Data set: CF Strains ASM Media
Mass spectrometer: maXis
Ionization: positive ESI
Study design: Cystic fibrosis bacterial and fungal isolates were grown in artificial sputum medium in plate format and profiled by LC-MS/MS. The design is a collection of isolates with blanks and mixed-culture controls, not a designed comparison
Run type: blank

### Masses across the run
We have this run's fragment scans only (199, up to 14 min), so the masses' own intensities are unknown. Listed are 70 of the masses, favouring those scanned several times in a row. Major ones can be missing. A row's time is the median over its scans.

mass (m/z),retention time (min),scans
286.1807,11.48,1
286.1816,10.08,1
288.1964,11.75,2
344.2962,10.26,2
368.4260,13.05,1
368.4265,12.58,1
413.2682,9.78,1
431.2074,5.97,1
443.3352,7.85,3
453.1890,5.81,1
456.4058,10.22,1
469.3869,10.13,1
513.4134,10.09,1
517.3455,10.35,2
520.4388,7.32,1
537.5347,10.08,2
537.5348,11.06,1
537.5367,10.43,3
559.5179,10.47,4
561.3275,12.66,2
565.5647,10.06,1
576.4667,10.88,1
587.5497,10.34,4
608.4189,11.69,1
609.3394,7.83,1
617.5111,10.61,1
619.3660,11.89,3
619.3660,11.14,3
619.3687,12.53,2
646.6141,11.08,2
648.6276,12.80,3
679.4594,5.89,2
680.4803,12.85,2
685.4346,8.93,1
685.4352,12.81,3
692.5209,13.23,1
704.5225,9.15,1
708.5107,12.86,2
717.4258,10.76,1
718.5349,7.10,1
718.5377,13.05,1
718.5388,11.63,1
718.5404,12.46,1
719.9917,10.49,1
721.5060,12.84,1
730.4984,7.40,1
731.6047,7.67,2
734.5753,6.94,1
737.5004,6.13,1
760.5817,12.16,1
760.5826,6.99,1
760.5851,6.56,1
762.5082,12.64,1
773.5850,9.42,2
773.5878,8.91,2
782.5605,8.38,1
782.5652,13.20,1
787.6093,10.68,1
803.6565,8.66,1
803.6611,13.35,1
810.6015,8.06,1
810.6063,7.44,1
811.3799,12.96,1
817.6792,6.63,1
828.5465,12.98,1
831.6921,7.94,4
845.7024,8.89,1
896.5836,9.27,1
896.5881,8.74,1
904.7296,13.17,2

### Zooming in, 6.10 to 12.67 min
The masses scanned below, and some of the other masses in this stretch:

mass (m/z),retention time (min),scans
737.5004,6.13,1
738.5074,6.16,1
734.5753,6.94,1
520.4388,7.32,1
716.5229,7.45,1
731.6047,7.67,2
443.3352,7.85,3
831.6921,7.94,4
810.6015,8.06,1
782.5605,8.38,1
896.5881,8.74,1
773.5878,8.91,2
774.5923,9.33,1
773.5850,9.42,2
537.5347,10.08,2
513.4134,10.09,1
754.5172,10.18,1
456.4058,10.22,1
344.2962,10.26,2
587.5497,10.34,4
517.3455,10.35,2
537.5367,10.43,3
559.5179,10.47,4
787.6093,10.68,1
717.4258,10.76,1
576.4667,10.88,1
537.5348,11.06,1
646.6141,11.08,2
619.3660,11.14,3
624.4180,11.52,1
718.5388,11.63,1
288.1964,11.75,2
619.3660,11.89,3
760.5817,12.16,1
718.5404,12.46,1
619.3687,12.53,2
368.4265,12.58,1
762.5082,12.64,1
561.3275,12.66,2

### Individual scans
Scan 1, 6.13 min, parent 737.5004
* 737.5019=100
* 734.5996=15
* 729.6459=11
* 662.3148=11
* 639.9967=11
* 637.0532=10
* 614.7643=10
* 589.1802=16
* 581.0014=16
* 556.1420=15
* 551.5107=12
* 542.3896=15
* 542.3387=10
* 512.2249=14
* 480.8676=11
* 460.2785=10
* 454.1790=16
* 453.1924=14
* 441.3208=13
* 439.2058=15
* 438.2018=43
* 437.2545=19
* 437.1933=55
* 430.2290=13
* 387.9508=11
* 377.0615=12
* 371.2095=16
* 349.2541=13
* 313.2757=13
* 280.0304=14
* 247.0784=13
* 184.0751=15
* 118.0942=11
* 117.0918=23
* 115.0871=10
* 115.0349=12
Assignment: Small ions: 117.0918 C6H13O2+, 115.0871 C5H11N2O+.

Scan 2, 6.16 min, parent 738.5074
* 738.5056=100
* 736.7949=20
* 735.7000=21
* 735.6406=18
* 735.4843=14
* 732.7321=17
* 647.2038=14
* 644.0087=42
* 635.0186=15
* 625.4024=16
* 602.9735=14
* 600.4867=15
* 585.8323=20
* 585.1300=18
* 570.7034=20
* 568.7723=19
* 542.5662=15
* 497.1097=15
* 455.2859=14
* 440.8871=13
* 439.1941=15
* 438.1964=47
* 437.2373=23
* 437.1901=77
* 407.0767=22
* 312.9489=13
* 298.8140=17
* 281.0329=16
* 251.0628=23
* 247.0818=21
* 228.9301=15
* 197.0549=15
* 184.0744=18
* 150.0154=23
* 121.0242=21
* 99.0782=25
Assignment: Ion formula probably C41H73NO8P+.

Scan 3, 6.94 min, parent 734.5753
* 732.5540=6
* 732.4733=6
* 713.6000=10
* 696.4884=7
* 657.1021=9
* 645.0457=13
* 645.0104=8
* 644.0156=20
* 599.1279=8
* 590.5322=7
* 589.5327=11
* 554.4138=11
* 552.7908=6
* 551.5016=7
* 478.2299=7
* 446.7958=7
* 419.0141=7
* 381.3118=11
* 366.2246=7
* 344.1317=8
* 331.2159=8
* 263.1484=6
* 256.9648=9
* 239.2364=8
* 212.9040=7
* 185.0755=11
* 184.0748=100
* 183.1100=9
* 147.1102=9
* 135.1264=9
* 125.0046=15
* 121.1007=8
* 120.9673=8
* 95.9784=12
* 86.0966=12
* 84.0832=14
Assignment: Ion formula probably C40H81NO8P+. Estimated probability 0.66. Likely class: Glycerophospholipids.
Peak assignments:
589.5327 C35H74O4P+
554.4138 C28H61NO7P+
551.5016 C35H67O4+
381.3118 C20H46O4P+
239.2364 C16H31O+
121.1007 C9H13+
120.9673 C2H2O4P+
86.0966 C5H12N+

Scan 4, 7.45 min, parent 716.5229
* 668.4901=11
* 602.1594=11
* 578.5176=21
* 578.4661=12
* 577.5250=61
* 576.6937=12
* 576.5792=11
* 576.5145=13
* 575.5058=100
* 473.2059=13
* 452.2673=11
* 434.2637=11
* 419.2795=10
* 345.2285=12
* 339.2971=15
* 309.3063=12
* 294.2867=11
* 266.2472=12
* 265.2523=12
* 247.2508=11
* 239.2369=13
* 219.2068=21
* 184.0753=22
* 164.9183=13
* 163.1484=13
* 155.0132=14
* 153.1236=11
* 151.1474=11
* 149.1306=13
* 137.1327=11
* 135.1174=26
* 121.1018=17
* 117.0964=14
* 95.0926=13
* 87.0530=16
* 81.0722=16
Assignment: Ion formula C39H75NO8P+; adduct and structure open.

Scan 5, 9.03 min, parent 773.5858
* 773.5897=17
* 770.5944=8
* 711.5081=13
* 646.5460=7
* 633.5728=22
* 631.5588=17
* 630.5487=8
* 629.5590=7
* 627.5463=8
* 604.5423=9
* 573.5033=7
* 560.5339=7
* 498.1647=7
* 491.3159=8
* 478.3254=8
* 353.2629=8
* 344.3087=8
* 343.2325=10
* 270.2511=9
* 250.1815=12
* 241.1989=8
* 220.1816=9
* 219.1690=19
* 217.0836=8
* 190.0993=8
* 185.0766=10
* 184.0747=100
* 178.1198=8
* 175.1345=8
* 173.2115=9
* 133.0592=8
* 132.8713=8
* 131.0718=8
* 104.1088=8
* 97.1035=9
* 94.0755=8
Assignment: Ion formula probably C42H82N2O8P+. A better scan would help confirm this. Estimated probability 0.62.
Peak assignments:
773.5897 precursor
711.5081 C39H72N2O7P+
630.5487 C40H72NO4+
604.5423 C35H75NO4P+
491.3159 C25H48O7P+
250.1815 C15H24NO2+
219.1690 C10H23N2O3+

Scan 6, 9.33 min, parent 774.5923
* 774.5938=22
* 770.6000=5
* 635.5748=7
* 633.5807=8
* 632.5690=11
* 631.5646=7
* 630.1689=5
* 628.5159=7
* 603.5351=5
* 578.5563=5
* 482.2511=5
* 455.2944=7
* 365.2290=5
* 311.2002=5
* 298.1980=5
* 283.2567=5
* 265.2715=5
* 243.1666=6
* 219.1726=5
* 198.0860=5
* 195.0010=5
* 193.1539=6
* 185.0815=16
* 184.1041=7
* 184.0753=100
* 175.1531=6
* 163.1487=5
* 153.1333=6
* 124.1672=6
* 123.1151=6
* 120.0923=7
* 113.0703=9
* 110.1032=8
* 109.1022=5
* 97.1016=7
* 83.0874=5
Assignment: Small ions: 163.1487 C12H19+, 97.1016 C7H13+.

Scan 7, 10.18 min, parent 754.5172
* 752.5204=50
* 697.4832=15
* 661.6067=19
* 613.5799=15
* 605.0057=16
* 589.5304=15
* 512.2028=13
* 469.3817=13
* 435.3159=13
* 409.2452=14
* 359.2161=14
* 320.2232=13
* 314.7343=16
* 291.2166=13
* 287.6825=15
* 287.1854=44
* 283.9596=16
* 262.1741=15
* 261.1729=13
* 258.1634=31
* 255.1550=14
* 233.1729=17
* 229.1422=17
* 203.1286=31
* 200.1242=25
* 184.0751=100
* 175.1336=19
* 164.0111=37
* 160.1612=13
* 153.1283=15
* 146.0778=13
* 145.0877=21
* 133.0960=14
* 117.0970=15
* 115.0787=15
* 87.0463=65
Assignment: Small ions: 153.1283 C10H17O+, 133.0960 C5H13N2O2+.

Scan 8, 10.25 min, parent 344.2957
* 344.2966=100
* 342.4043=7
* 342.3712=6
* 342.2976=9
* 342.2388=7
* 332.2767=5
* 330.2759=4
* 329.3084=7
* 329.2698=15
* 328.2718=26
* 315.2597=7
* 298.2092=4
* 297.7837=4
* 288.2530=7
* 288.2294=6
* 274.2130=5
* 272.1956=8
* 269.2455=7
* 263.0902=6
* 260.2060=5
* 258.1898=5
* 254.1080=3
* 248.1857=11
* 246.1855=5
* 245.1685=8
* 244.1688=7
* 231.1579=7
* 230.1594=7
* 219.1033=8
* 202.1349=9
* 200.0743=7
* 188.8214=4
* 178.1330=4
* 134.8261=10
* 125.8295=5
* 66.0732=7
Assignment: Ion formula probably C23H38NO+. A better scan would help confirm this.

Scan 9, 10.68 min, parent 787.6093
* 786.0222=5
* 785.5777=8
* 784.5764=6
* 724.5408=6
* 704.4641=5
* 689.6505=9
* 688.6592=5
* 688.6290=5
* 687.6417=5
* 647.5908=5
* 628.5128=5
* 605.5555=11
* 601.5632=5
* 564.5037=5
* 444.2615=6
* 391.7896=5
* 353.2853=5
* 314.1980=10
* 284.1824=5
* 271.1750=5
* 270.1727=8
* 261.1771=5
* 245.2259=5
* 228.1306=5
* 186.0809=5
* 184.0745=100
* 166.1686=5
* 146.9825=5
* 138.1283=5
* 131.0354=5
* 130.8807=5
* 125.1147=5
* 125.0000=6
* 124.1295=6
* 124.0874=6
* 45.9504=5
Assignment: Ion formula probably C44H85NO8P+. What was isolated is the M+1 isotope of that ion. Estimated probability 0.68.

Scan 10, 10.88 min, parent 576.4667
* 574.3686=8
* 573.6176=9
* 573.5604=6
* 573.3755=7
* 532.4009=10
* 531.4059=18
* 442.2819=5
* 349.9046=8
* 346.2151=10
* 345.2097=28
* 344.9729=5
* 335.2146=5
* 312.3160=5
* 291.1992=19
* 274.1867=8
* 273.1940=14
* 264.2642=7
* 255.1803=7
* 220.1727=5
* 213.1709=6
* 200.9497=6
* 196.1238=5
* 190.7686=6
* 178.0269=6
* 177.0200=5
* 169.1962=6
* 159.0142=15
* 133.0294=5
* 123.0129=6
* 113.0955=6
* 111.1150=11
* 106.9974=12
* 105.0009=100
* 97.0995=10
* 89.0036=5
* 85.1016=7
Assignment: Ion formula probably C32H66NO5S+. A better scan would help confirm this. Estimated probability 0.76.
Peak assignments:
532.4009 C29H58NO5S+ (loss of C3H8)
531.4059 C30H59O5S+ (loss of C2H7N)
291.1992 C15H31O3S+
220.1727 C11H26NOS+
169.1962 C12H25+
133.0294 C8H5O2+
113.0955 C7H13O+
106.9974 C2H3O5+
105.0009 C3H5O2S+
85.1016 C6H13+

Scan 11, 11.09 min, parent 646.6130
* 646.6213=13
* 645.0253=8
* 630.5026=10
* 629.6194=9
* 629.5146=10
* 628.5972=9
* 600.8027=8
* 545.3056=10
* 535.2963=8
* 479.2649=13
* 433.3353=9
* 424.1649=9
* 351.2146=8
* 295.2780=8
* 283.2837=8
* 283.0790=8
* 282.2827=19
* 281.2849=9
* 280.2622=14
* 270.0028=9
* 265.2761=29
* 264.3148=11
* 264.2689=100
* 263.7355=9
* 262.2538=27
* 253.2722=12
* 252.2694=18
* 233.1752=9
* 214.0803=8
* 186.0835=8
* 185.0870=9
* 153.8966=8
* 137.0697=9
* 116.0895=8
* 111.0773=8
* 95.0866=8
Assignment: C42H80NO3+; most likely C42H79NO3 as [M+H]+. No structure assigned. Estimated probability 0.89. Likely class: Sphingolipids.
Peak assignments:
281.2849 C19H37O+
280.2622 C18H34NO+
264.2689 C18H34N+
262.2538 C18H32N+
252.2694 C17H34N+
95.0866 C7H11+

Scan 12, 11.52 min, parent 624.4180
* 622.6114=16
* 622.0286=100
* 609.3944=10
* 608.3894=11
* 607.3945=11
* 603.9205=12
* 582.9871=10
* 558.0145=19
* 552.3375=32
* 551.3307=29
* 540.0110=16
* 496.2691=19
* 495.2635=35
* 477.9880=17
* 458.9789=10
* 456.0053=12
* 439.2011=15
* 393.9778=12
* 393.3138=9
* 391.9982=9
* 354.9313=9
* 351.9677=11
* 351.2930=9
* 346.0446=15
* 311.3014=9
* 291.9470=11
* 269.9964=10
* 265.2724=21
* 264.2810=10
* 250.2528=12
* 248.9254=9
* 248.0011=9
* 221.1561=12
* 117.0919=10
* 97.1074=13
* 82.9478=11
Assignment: Neutral losses: NH3 to 607.3945. Small ions: 117.0919 C6H13O2+.

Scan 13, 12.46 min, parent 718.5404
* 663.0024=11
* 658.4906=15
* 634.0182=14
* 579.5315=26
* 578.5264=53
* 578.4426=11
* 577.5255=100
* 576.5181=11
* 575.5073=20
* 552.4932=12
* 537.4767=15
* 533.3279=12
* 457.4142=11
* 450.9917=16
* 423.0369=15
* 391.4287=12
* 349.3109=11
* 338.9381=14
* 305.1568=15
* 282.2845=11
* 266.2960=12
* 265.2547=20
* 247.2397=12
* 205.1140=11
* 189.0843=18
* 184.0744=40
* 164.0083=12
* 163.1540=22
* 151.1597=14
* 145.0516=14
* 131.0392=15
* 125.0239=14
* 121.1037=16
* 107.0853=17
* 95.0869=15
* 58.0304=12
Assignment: Ion formula C39H77NO8P+; adduct and structure open. Estimated probability 0.98.
Peak assignments:
578.5264 C33H73NO4P+
575.5073 C37H67O4+
533.3279 C27H50O8P+
391.4287 C28H55+
349.3109 C23H41O2+
265.2547 C18H33O+
125.0239 C6H5O3+
107.0853 C8H11+
95.0869 C7H11+

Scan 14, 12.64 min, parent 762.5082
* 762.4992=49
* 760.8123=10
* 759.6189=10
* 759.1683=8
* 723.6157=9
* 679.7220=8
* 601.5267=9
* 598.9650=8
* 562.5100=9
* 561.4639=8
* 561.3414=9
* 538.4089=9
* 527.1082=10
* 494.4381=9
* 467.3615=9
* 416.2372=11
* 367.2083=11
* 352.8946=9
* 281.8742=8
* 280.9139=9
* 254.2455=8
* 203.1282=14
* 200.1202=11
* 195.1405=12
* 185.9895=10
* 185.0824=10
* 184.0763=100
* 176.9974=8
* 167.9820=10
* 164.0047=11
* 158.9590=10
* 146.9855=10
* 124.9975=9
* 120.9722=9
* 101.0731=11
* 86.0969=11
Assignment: Ion formula probably C43H73NO8P+.
Peak assignments:
762.4992 precursor
494.4381 C34H56NO+
367.2083 C27H27O+
203.1282 C10H19O4+
184.0763 C12H10NO+
146.9855 C4H4O4P+
86.0969 C5H12N+

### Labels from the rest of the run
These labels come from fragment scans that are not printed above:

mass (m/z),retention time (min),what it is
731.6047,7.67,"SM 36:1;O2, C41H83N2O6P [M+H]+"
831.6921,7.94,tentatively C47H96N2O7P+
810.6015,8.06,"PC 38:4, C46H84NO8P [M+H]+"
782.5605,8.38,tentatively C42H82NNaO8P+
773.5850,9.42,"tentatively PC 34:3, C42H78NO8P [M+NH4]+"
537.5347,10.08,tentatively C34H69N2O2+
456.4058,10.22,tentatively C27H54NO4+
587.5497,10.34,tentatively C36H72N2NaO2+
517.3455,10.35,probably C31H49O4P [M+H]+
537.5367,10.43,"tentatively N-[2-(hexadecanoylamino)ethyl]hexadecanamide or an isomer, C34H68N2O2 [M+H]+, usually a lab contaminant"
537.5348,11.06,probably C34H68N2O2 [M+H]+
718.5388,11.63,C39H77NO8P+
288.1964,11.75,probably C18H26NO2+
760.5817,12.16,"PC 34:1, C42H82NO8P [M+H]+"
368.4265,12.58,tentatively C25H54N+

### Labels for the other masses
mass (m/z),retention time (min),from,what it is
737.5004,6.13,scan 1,unknown
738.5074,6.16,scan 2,tentatively C41H73NO8P+
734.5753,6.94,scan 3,tentatively C40H81NO8P+
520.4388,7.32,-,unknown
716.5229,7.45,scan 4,probably C39H75NO8P+
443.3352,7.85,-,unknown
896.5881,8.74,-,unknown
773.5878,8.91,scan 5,tentatively C42H82N2O8P+
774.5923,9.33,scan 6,unknown
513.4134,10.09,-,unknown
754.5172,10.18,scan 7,unknown
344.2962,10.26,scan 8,tentatively C23H38NO+
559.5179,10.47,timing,"probably [M+Na]+ of the molecule that gives 537.5367 (tentatively N-[2-(hexadecanoylamino)ethyl]hexadecanamide or an isomer), usually a lab contaminant"
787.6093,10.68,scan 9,perhaps an isotope peak of C44H85NO8P+
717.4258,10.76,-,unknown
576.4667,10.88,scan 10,tentatively C32H66NO5S+
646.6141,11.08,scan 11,probably C42H79NO3 [M+H]+
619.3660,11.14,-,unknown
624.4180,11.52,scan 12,unknown
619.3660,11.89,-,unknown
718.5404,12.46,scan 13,C39H77NO8P+
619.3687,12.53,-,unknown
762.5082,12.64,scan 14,tentatively C43H73NO8P+
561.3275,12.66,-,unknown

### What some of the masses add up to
- At 10.43 min, 2 masses probably come from one molecule, tentatively N-[2-(hexadecanoylamino)ethyl]hexadecanamide or an isomer (C34H68N2O2), usually a lab contaminant: 537.5367 [M+H]+ and 559.5179 [M+Na]+.